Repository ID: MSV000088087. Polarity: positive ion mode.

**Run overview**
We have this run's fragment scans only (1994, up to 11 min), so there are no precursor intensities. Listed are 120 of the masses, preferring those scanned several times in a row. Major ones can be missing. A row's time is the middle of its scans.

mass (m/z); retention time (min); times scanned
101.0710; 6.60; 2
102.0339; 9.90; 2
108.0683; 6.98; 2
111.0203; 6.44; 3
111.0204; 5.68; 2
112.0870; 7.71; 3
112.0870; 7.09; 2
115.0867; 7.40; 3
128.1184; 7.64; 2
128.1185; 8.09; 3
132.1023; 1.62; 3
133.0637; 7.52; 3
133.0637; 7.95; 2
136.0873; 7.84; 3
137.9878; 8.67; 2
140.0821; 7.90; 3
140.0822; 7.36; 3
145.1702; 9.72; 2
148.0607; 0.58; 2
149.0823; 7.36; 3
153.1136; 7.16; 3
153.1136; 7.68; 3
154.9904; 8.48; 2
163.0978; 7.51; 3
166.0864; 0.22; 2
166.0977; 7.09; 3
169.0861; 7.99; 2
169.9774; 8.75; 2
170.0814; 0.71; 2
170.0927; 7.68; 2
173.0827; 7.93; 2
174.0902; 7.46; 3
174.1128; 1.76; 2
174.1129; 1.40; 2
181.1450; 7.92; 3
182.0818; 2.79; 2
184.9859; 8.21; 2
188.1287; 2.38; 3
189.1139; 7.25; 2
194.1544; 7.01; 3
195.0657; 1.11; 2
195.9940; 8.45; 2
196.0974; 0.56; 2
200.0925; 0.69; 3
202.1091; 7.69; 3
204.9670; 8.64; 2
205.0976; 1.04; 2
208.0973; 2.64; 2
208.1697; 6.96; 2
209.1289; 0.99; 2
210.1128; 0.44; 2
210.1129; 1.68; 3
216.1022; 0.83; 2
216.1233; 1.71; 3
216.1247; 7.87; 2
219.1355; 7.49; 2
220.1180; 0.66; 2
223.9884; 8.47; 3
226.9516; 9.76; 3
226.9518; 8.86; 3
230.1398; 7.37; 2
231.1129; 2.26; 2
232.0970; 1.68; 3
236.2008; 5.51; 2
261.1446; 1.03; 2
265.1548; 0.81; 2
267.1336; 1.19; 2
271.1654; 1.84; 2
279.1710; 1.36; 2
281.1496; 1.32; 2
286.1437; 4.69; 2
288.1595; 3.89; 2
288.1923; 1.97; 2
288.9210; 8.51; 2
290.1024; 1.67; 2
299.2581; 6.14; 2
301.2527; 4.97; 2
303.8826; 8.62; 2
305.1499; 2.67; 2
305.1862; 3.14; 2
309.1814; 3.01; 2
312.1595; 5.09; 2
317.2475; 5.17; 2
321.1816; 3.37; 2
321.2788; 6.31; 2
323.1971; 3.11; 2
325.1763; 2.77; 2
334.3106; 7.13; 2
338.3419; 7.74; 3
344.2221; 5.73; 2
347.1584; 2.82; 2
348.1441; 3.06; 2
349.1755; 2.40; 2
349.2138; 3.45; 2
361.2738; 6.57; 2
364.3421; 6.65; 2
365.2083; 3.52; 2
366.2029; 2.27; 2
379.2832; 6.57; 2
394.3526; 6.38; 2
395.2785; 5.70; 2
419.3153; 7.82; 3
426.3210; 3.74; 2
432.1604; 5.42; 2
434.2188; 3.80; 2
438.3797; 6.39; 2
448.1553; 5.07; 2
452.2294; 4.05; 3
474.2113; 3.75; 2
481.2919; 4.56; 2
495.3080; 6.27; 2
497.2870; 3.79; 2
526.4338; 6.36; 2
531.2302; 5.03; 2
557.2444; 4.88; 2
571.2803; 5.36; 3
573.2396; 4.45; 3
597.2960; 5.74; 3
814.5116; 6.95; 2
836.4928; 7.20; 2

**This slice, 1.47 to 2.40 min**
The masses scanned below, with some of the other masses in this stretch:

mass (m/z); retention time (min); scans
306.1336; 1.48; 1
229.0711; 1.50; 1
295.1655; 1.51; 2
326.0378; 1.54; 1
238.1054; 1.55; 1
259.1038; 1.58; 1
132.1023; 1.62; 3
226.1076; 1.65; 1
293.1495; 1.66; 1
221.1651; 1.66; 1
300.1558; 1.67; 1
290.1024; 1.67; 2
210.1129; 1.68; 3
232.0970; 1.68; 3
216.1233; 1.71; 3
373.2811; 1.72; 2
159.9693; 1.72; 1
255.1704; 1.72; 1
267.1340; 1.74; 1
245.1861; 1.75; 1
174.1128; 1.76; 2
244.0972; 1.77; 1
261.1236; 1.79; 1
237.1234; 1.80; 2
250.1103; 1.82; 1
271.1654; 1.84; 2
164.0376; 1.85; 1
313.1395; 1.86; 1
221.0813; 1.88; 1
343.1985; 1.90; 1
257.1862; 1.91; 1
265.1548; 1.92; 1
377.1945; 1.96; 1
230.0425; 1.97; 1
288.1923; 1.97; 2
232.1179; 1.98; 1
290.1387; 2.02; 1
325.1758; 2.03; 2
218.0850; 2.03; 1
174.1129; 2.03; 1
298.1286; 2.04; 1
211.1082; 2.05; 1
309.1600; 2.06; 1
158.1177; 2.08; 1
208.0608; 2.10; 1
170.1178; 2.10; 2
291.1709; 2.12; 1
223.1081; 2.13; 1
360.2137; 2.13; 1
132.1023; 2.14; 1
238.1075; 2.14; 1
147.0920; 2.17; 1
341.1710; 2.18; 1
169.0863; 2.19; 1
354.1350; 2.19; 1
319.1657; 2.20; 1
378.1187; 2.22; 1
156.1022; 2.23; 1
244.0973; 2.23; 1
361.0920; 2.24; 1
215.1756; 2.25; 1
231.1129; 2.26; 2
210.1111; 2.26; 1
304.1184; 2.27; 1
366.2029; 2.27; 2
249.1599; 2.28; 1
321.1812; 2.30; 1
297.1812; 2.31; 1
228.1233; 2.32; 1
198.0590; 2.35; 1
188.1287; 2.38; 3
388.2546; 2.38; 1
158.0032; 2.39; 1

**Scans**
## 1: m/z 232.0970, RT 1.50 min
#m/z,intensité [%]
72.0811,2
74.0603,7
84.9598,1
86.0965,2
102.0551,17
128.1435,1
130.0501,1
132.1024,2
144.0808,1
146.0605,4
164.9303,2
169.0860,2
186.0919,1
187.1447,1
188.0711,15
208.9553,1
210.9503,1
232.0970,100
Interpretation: The ion is C13H14NO3+. (p = 0.92).
Peak formulas, by exact mass:
  74.0603 C3H8NO+
  102.0551 C4H8NO2+
  130.0501 C5H8NO3+
  144.0808 C10H10N+ loss of C3H4O3
  146.0605 C9H8NO+ loss of C4H6O2
  186.0919 C12H12NO+ loss of CH2O2
  188.0711 C11H10NO2+ loss of C2H4O
  232.0970 C13H14NO3+ (precursor)

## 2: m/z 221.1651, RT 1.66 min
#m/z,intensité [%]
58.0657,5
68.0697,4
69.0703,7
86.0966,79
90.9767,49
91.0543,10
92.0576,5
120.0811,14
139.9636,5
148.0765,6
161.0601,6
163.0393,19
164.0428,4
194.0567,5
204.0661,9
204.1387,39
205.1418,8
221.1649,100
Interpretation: Ion C13H21N2O+, likely [M+H]+ of C13H20N2O; structure open. A better scan would help confirm this. (p = 0.93).
Peak formulas, by exact mass:
  58.0657 C3H8N+
  69.0703 C5H9+
  86.0966 C5H12N+
  91.0543 C7H7+
  120.0811 C8H10N+
  148.0765 C9H10NO+ loss of C4H11N
  204.1387 C13H18NO+ loss of NH3
  221.1649 C13H21N2O+ (precursor)
Structure candidates for C13H20N2O [M+H]+, most likely first:
  N-(5-aminopentyl)-2-phenylacetamide, NCCCCCNC(=O)Cc1ccccc1 (in silico), p=20%
  none of these, p=80%

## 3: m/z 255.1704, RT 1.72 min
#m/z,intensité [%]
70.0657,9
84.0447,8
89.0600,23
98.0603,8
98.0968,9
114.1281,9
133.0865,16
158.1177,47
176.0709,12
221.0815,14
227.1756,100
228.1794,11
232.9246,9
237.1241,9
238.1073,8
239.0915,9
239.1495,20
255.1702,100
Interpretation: Ion formula probably C13H23N2O3+. (p = 0.72).
Peak formulas, by exact mass:
  70.0657 C4H8N+
  84.0447 C4H6NO+
  98.0603 C5H8NO+
  98.0968 C6H12N+
  114.1281 C7H16N+
  158.1177 C8H16NO2+ loss of C5H7NO
  227.1756 C12H23N2O2+ loss of CO
  255.1702 C13H23N2O3+ (precursor)

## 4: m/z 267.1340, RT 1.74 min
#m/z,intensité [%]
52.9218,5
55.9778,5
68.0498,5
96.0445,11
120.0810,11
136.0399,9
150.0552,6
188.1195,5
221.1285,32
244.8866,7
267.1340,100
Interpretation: Ion C13H19N2O4+, likely [M+H]+ of C13H18N2O4; structure open. (p = 0.84).
Peak formulas, by exact mass:
  68.0498 C4H6N+
  96.0445 C5H6NO+
  120.0810 C8H10N+
  136.0399 C7H6NO2+
  150.0552 C8H8NO2+
  221.1285 C12H17N2O2+ loss of CH2O2
  267.1340 C13H19N2O4+ (precursor)

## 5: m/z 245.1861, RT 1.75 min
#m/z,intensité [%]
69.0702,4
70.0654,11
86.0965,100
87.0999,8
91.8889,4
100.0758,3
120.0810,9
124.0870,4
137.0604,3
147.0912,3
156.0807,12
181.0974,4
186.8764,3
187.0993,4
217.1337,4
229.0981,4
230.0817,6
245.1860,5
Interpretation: Ion C12H25N2O3+, likely [M+H]+ of C12H24N2O3; structure open. A better scan would help confirm this. (p = 0.93).
Peak formulas, by exact mass:
  70.0654 C4H8N+
  86.0965 C5H12N+
  120.0810 C8H10N+
  245.1860 C12H25N2O3+ (precursor)

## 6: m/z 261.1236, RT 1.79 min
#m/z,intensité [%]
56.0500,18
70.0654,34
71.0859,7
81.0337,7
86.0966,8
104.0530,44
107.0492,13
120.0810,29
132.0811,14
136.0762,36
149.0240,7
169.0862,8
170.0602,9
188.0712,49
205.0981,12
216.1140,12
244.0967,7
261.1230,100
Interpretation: [M+H]+ of C14H16N2O3; a weak lead is cyclo(tyrosyl-prolyl), O=C1NC(Cc2ccc(O)cc2)C(=O)N2CCCC12 or something close to it. (p = 0.60).
Peak formulas, by exact mass:
  56.0500 C3H6N+
  70.0654 C4H8N+
  71.0859 C5H11+
  81.0337 C5H5O+
  86.0966 C5H12N+
  107.0492 C7H7O+
  120.0810 C8H10N+
  132.0811 C9H10N+
  136.0762 C8H10NO+
  149.0240 C8H5O3+
  169.0862 C9H13O3+ loss of C5H4N2
  170.0602 C11H8NO+ loss of C3H9NO2
  188.0712 C11H10NO2+ loss of C3H7NO
  205.0981 C11H13N2O2+ loss of C3H4O
  244.0967 C14H14NO3+ loss of NH3
  261.1230 C14H17N2O3+ (precursor)

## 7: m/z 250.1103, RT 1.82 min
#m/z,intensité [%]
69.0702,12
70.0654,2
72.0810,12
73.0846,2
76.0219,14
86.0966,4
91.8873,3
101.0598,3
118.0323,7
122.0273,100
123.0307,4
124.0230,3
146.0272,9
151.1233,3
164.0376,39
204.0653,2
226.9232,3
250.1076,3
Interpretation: Ion C10H20NO4S+, likely [M+H]+ of C10H19NO4S; structure open. (p = 0.95). Class: Carboxylic acids and derivatives.
Peak formulas, by exact mass:
  69.0702 C5H9+
  72.0810 C4H10N+
  76.0219 C2H6NS+
  118.0323 C4H8NOS+
  122.0273 C3H8NO2S+
  146.0272 C5H8NO2S+
  164.0376 C5H10NO3S+ loss of C5H10O
Structure candidates for C10H19NO4S [M+H]+, most likely first:
  N-acetylfelinine*, CC(=O)NC(CSC(C)(C)CCO)C(=O)O, p=17%
  CC(=O)NC(CSCCC(C)(C)O)C(=O)O, p=4%
  none of these, p=79%

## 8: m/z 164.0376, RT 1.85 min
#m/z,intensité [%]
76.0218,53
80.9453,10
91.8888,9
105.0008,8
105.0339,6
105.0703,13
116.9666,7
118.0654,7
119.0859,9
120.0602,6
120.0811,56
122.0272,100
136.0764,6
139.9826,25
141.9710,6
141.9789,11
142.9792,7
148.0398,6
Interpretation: Ion C5H10NO3S+, likely [M+H]+ of C5H9NO3S; structure open. (p = 1.00).
Peak formulas, by exact mass:
  76.0218 C2H6NS+ loss of C3H4O3
  105.0008 C3H5O2S+ loss of C2H5NO
  122.0272 C3H8NO2S+ loss of C2H2O
Structure candidates for C5H9NO3S [M+H]+, most likely first:
  N-acetyl-l-cysteine, CC(=O)NC(CS)C(=O)O, p=35%
  2-acetamido-2-sulfanylpropanoic acid, CC(=O)NC(C)(S)C(=O)O, p=3%
  none of these, p=62%

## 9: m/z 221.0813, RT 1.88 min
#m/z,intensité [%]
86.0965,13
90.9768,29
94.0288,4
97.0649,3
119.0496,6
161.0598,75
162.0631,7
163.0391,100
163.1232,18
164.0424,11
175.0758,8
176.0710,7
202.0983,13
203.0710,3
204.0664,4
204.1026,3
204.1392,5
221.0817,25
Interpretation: Neutral losses: C2H4O2 to 161.0598. Small ions: 86.0965 C5H12N+. No formula scored well. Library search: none.

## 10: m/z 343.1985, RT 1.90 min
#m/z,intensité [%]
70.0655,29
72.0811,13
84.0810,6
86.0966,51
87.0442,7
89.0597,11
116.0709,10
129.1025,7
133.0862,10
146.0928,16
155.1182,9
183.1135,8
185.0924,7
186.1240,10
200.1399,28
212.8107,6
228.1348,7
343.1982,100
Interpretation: Ion C15H27N4O5+, likely [M+H]+ of C15H26N4O5; structure open. A better scan would help confirm this. (p = 0.73).
Peak formulas, by exact mass:
  70.0655 C4H8N+
  72.0811 C4H10N+
  84.0810 C5H10N+
  86.0966 C5H12N+
  87.0442 C4H7O2+
  89.0597 C4H9O2+
  116.0709 C5H10NO2+
  129.1025 C6H13N2O+
  133.0862 C6H13O3+
  146.0928 C5H12N3O2+
  155.1182 C8H15N2O+
  183.1135 C9H15N2O2+
  185.0924 C8H13N2O3+
  186.1240 C8H16N3O2+
  200.1399 C9H18N3O2+
  228.1348 C10H18N3O3+
  343.1982 C15H27N4O5+ (precursor)
Structure candidates for C15H26N4O5 [M+H]+, most likely first:
  Asn-Ile-Pro, CCC(C)C(NC(=O)C(N)CC(N)=O)C(=O)N1CCCC1C(=O)O, p=20%
  Asn-Leu-Pro, CC(C)CC(NC(=O)C(N)CC(N)=O)C(=O)N1CCCC1C(=O)O, p=6%
  none of these, p=74%

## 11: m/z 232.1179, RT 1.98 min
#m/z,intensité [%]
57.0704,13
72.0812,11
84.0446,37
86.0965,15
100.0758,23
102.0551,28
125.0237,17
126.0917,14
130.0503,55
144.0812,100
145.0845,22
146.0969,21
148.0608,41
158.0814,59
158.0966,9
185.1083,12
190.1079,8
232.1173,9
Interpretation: Ion C10H18NO5+, likely [M+H]+ of C10H17NO5; structure open. (p = 0.97).
Peak formulas, by exact mass:
  57.0704 C4H9+
  72.0812 C4H10N+
  84.0446 C4H6NO+
  86.0965 C5H12N+
  100.0758 C5H10NO+
  102.0551 C4H8NO2+
  125.0237 C6H5O3+
  126.0917 C7H12NO+
  130.0503 C5H8NO3+
  148.0608 C5H10NO4+ loss of C5H8O
  158.0814 C7H12NO3+ loss of C3H6O2
  190.1079 C8H16NO4+ loss of C2H2O
  232.1173 C10H18NO5+ (precursor)
Structure candidates for C10H17NO5 [M+H]+, most likely first:
  CC(C)CC(=O)NC(CCC(=O)O)C(=O)O, p=19%
  Glu-C5:0, CCCCC(=O)NC(CCC(=O)O)C(=O)O (in silico), p=6%
  none of these, p=75%

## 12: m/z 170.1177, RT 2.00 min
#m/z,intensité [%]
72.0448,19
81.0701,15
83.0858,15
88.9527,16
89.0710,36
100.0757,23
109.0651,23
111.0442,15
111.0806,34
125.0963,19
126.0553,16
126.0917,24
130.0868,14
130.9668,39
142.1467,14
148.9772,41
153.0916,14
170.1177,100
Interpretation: Ion formula probably C9H16NO2+. (p = 0.88).
Peak formulas, by exact mass:
  72.0448 C3H6NO+ loss of C6H10O
  81.0701 C6H9+ loss of C3H7NO2
  83.0858 C6H11+ loss of C3H5NO2
  100.0757 C5H10NO+ loss of C4H6O
  109.0651 C7H9O+ loss of C2H7NO
  111.0442 C6H7O2+ loss of C3H9N
  111.0806 C7H11O+ loss of C2H5NO
  125.0963 C8H13O+ loss of CH3NO
  126.0553 C6H8NO2+ loss of C3H8
  126.0917 C7H12NO+ loss of C2H4O
  130.0868 C6H12NO2+ loss of C3H4
  153.0916 C9H13O2+ loss of NH3
  170.1177 C9H16NO2+ (precursor)

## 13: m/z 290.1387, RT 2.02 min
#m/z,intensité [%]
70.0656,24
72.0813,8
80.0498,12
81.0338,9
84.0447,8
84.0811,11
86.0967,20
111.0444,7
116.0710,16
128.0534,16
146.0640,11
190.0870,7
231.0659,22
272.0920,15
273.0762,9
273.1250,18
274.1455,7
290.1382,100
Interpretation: Ion formula probably C16H20NO4+. (p = 0.83).
Peak formulas, by exact mass:
  70.0656 C4H8N+
  72.0813 C4H10N+
  80.0498 C5H6N+
  81.0338 C5H5O+
  84.0447 C4H6NO+
  84.0811 C5H10N+
  86.0967 C5H12N+
  111.0444 C6H7O2+
  116.0710 C5H10NO2+
  190.0870 C11H12NO2+
  231.0659 C13H11O4+ loss of C3H9N
  290.1382 C16H20NO4+ (precursor)

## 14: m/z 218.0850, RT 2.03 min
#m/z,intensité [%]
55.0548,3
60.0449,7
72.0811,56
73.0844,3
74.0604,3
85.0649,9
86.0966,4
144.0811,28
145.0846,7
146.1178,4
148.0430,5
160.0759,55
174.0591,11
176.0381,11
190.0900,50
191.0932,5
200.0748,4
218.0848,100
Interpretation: Ion formula probably C9H16NO3S+. A better scan would help confirm this. (p = 0.67).
Peak formulas, by exact mass:
  55.0548 C4H7+
  60.0449 C2H6NO+
  72.0811 C4H10N+
  74.0604 C3H8NO+
  85.0649 C5H9O+
  86.0966 C5H12N+
  146.1178 C7H16NO2+ loss of C2OS
  148.0430 C5H10NO2S+ loss of C4H6O
  174.0591 C7H12NO2S+ loss of C2H4O
  176.0381 C6H10NO3S+ loss of C3H6
  190.0900 C8H16NO2S+ loss of CO
  200.0748 C9H14NO2S+ loss of H2O
  218.0848 C9H16NO3S+ (precursor)

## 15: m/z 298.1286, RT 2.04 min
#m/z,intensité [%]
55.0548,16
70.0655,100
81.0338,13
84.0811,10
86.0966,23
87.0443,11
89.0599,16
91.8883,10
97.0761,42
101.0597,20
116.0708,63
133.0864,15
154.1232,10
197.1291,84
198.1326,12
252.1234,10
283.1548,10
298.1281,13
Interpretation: Neutral losses: CH2O2 to 252.1234. Small ions: 154.1232 C9H16NO+, 133.0864 C6H13O3+, 116.0708 C5H10NO2+, 101.0597 C5H9O2+, 97.0761 C5H9N2+, 89.0599 C4H9O2+, 87.0443 C4H7O2+, 86.0966 C5H12N+, 84.0811 C5H10N+, 81.0338 C5H5O+, 70.0655 C4H8N+, 55.0548 C4H7+. Commonly read as 133.0864 (polyethylene glycol unit), 89.0599 (polyethylene glycol unit), 86.0966 (leucine or isoleucine immonium), though other structures fit. No formula scored well. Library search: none.

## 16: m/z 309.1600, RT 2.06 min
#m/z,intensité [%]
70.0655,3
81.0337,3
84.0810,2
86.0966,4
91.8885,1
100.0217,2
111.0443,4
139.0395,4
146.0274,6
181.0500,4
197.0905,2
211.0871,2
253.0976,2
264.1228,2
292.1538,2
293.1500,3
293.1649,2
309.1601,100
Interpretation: Ion formula probably C19H21N2O2+. A better scan would help confirm this.

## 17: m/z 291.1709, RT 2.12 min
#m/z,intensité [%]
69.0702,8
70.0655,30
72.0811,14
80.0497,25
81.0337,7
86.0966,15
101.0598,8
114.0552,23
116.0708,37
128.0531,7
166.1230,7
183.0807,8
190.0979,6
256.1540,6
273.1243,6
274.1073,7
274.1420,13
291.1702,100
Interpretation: Ion C16H23N2O3+, likely [M]+ of C16H23N2O3; structure open. (p = 0.80). Class: Carboxylic acids and derivatives.
Peak formulas, by exact mass:
  69.0702 C5H9+
  70.0655 C4H8N+
  72.0811 C4H10N+
  80.0497 C5H6N+
  81.0337 C5H5O+
  86.0966 C5H12N+
  101.0598 C5H9O2+
  114.0552 C5H8NO2+
  116.0708 C5H10NO2+
  166.1230 C10H16NO+
  183.0807 C13H11O+
  291.1702 C16H23N2O3+ (precursor)
Structure candidates for C16H23N2O3 [M]+, most likely first:
  O=C(O)C1CCCN1C(=O)CCCCC[n+]1ccccc1 (in silico), p=22%
  none of these, p=78%

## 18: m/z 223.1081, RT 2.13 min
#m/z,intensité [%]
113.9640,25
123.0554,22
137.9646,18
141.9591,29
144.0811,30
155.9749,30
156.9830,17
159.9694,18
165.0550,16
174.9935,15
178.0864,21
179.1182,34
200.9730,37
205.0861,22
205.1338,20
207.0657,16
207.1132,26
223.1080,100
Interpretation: The ion is C11H15N2O3+. A better scan would help confirm this.

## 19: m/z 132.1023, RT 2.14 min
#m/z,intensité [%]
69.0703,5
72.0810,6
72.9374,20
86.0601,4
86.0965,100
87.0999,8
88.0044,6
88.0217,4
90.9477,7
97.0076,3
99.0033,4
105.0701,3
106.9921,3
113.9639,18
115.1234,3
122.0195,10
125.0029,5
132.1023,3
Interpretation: The ion is C6H14NO2+. (p = 1.00). Class: Carboxylic acids and derivatives. Possibly formed in the source.
Peak formulas, by exact mass:
  69.0703 C5H9+ loss of CH5NO2
  72.0810 C4H10N+ loss of C2H4O2
  86.0601 C4H8NO+ loss of C2H6O
  86.0965 C5H12N+ loss of CH2O2
  132.1023 C6H14NO2+ (precursor)

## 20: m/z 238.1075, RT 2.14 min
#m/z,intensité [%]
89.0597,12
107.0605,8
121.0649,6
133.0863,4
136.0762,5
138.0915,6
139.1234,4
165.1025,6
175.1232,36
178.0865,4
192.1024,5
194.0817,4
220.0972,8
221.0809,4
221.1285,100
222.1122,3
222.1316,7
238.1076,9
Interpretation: Ion formula probably C12H16NO4+. Some main peaks are unassigned, so the spectrum may be mixed.

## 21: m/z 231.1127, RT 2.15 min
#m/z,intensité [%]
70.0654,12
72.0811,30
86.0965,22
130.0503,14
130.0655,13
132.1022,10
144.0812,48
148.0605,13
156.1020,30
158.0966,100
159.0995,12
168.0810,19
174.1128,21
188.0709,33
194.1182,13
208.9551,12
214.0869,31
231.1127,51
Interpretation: [M+H]+ of C13H14N2O2, probably Tetrahydroharman-3-carboxylic acid, CC1NC(C(=O)O)Cc2c1[nH]c1ccccc21. (p = 0.76).
Peak formulas, by exact mass:
  70.0654 C4H8N+
  72.0811 C4H10N+
  130.0655 C9H8N+ indolylmethyl (quinolinium)
  144.0812 C10H10N+ loss of C3H5NO2
  158.0966 C11H12N+ loss of C2H3NO2
  168.0810 C12H10N+ loss of CH5NO2
  188.0709 C11H10NO2+ loss of C2H5N
  214.0869 C13H12NO2+ loss of NH3
  231.1127 C13H15N2O2+ (precursor)
Structure candidates for C13H14N2O2 [M+H]+, most likely first:
  Tetrahydroharman-3-carboxylic acid, CC1NC(C(=O)O)Cc2c1[nH]c1ccccc21, p=76%
  CC1NCC(C(=O)O)c2c1[nH]c1ccccc21, p=7%
  CC1c2c([nH]c3ccccc23)CNC1C(=O)O, p=7%
  none of these, p=10%

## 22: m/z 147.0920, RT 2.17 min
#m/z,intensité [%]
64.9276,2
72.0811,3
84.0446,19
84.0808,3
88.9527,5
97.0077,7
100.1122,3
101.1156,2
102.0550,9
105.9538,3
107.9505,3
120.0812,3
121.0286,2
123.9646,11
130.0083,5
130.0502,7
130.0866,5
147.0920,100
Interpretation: Ion formula probably C9H11N2+. Possibly formed in the source.

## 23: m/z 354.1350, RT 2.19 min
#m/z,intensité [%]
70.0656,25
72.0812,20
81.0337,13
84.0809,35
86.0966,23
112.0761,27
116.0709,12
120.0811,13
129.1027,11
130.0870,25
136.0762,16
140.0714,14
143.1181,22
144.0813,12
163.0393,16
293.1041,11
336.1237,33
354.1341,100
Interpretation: Formula candidates: C20H20NO5+ 0.79. Under C20H20NO5+: fragment formulas: 336.1237 C20H18NO4+, 163.0393 C9H7O3+, 144.0813 C10H10N+, 140.0714 C7H10NO2+, 136.0762 C8H10NO+, 130.0870 C6H12NO2+, 120.0811 C8H10N+, 116.0709 C5H10NO2+, 112.0761 C6H10NO+, 86.0966 C5H12N+, 84.0809 C5H10N+, 81.0337 C5H5O+, 72.0812 C4H10N+, 70.0656 C4H8N+. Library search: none.

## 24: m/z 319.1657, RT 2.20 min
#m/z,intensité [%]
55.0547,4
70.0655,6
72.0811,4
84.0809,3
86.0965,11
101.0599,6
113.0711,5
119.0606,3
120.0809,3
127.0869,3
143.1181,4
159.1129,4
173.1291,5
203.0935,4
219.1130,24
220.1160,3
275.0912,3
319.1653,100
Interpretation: Ion formula probably C17H23N2O4+. (p = 0.77).
Peak formulas, by exact mass:
  55.0547 C4H7+
  70.0655 C4H8N+
  72.0811 C4H10N+
  84.0809 C5H10N+
  86.0965 C5H12N+
  101.0599 C5H9O2+
  113.0711 C5H9N2O+
  119.0606 C7H7N2+
  120.0809 C8H10N+
  127.0869 C6H11N2O+
  143.1181 C7H15N2O+
  159.1129 C7H15N2O2+
  173.1291 C8H17N2O2+
  203.0935 C12H13NO2+•
  219.1130 C12H15N2O2+
  319.1653 C17H23N2O4+ (precursor)

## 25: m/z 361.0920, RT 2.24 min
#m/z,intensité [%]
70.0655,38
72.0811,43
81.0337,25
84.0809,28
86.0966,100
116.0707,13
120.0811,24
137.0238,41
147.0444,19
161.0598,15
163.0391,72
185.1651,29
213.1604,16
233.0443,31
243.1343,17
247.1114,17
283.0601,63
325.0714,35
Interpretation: Neutral losses: 2 H2O to 325.0714. Small ions: 120.0811 C8H10N+, 116.0707 C5H10NO2+, 86.0966 C5H12N+, 84.0809 C5H10N+, 81.0337 C5H5O+, 72.0811 C4H10N+, 70.0655 C4H8N+. Commonly read as 120.0811 (phenylalanine immonium), 86.0966 (leucine or isoleucine immonium), 84.0809 (lysine or pipecolate immonium), though other structures fit. No formula scored well. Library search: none.

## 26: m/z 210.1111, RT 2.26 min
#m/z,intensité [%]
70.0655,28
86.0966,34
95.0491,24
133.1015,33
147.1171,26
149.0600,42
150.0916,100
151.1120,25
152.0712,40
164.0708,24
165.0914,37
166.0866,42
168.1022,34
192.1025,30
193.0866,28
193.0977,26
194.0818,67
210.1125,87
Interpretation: Small ions: 165.0914 C10H13O2+, 152.0712 C8H10NO2+, 151.1120 C10H15O+, 150.0916 C9H12NO+, 147.1171 C11H15+, 133.1015 C10H13+, 95.0491 C6H7O+, 86.0966 C5H12N+, 70.0655 C4H8N+. Commonly read as 86.0966 (leucine or isoleucine immonium), 70.0655 (proline immonium), though other structures fit. No formula scored well. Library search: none.

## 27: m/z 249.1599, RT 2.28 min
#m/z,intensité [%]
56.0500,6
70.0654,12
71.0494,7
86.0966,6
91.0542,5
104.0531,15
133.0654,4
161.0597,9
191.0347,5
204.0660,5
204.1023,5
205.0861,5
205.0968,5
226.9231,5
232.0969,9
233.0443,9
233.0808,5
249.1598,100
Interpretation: Ion formula probably C14H21N2O2+. A better scan would help confirm this. (p = 0.69).
Peak formulas, by exact mass:
  56.0500 C3H6N+
  70.0654 C4H8N+
  71.0494 C4H7O+
  86.0966 C5H12N+
  91.0542 C7H7+
  133.0654 C9H9O+
  161.0597 C10H9O2+ loss of C4H12N2
  204.1023 C12H14NO2+ loss of C2H7N
  205.0968 C11H13N2O2+ loss of C3H8
  249.1598 C14H21N2O2+ (precursor)

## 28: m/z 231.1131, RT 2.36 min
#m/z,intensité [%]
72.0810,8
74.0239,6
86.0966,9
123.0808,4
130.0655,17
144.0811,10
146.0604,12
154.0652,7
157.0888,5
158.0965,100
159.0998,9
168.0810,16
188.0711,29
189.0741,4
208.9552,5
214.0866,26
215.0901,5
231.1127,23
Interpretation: C13H14N2O2, [M+H]+: Tetrahydroharman-3-carboxylic acid or an isomer (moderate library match). CC1NC(C(=O)O)Cc2c1[nH]c1ccccc21.
Peak formulas, by exact mass:
  74.0239 C2H4NO2+
  130.0655 C9H8N+
  144.0811 C10H10N+ loss of C3H5NO2
  146.0604 C9H8NO+ loss of C4H7NO
  154.0652 C11H8N+ loss of C2H7NO2
  158.0965 C11H12N+ loss of C2H3NO2
  168.0810 C12H10N+ loss of CH5NO2
  188.0711 C11H10NO2+ loss of C2H5N
  214.0866 C13H12NO2+ loss of NH3
  231.1127 C13H15N2O2+ (precursor)

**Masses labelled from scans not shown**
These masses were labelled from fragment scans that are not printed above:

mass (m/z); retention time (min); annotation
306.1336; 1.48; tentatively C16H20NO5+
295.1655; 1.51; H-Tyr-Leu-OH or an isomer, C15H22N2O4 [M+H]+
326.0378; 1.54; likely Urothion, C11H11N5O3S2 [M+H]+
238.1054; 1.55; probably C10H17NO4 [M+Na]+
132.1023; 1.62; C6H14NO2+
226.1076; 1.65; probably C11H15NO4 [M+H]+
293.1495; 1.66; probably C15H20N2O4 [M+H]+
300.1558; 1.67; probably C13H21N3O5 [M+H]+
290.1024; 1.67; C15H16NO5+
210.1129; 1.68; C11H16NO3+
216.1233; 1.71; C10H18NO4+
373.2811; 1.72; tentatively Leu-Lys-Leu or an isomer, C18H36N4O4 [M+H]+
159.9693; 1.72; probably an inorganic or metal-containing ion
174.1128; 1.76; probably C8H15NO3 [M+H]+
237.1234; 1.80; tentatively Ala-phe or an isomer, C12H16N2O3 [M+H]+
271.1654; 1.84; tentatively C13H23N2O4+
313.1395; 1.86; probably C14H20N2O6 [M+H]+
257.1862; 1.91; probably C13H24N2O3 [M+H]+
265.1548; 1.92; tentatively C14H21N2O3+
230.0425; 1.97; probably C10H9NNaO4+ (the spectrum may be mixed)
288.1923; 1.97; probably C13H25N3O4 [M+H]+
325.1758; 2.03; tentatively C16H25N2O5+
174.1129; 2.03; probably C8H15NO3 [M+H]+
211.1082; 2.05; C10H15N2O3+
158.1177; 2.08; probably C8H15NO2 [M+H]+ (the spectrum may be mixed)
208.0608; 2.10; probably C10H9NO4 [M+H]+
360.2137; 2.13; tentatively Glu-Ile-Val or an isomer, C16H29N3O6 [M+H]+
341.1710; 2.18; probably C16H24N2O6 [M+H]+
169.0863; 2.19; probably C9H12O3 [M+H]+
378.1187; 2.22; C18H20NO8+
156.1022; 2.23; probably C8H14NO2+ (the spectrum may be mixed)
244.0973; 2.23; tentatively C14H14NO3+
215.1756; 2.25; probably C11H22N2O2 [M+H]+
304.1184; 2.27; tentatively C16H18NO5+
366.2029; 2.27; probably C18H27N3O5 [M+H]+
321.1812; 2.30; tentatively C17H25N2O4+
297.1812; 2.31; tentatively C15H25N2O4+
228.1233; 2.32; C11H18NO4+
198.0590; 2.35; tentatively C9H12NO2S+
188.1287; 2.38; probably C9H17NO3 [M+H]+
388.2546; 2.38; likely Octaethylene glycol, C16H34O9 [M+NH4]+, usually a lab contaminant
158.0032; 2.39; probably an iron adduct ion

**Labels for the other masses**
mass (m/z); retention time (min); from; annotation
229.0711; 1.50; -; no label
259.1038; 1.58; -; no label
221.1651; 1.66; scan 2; probably C13H20N2O [M+H]+
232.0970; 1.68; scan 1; C13H14NO3+
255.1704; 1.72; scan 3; tentatively C13H23N2O3+
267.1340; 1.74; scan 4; probably C13H18N2O4 [M+H]+
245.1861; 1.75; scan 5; probably C12H24N2O3 [M+H]+
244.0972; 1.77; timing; probably [M+H-NH3]+ of the molecule that gives 261.1236 (tentatively cyclo(tyrosyl-prolyl) or an isomer)
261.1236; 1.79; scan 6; tentatively cyclo(tyrosyl-prolyl) or an isomer, C14H16N2O3 [M+H]+
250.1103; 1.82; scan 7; probably C10H19NO4S [M+H]+
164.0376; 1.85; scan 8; probably C5H9NO3S [M+H]+
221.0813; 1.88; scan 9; no label
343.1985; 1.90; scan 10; probably C15H26N4O5 [M+H]+
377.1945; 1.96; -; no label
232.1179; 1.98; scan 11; probably C10H17NO5 [M+H]+
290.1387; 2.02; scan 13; tentatively C16H20NO4+
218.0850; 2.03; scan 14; tentatively C9H16NO3S+
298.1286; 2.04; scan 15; no label
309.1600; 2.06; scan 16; tentatively C19H21N2O2+
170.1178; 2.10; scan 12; tentatively C9H16NO2+
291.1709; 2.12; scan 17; probably C16H23N2O3 [M]+
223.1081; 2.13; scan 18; probably C11H15N2O3+
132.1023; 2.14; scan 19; C6H14NO2+
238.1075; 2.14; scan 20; tentatively C12H16NO4+ (the spectrum may be mixed)
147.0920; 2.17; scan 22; tentatively C9H11N2+
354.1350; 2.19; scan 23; no label
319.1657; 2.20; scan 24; tentatively C17H23N2O4+
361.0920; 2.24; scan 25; no label
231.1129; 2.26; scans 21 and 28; likely Tetrahydroharman-3-carboxylic acid, C13H14N2O2 [M+H]+
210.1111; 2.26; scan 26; no label
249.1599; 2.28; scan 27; tentatively C14H21N2O2+

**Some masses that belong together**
- At 1.79 min, 2 masses probably come from one molecule, tentatively cyclo(tyrosyl-prolyl) or an isomer (C14H16N2O3): 261.1236 [M+H]+ and 244.0972 [M+H-NH3]+.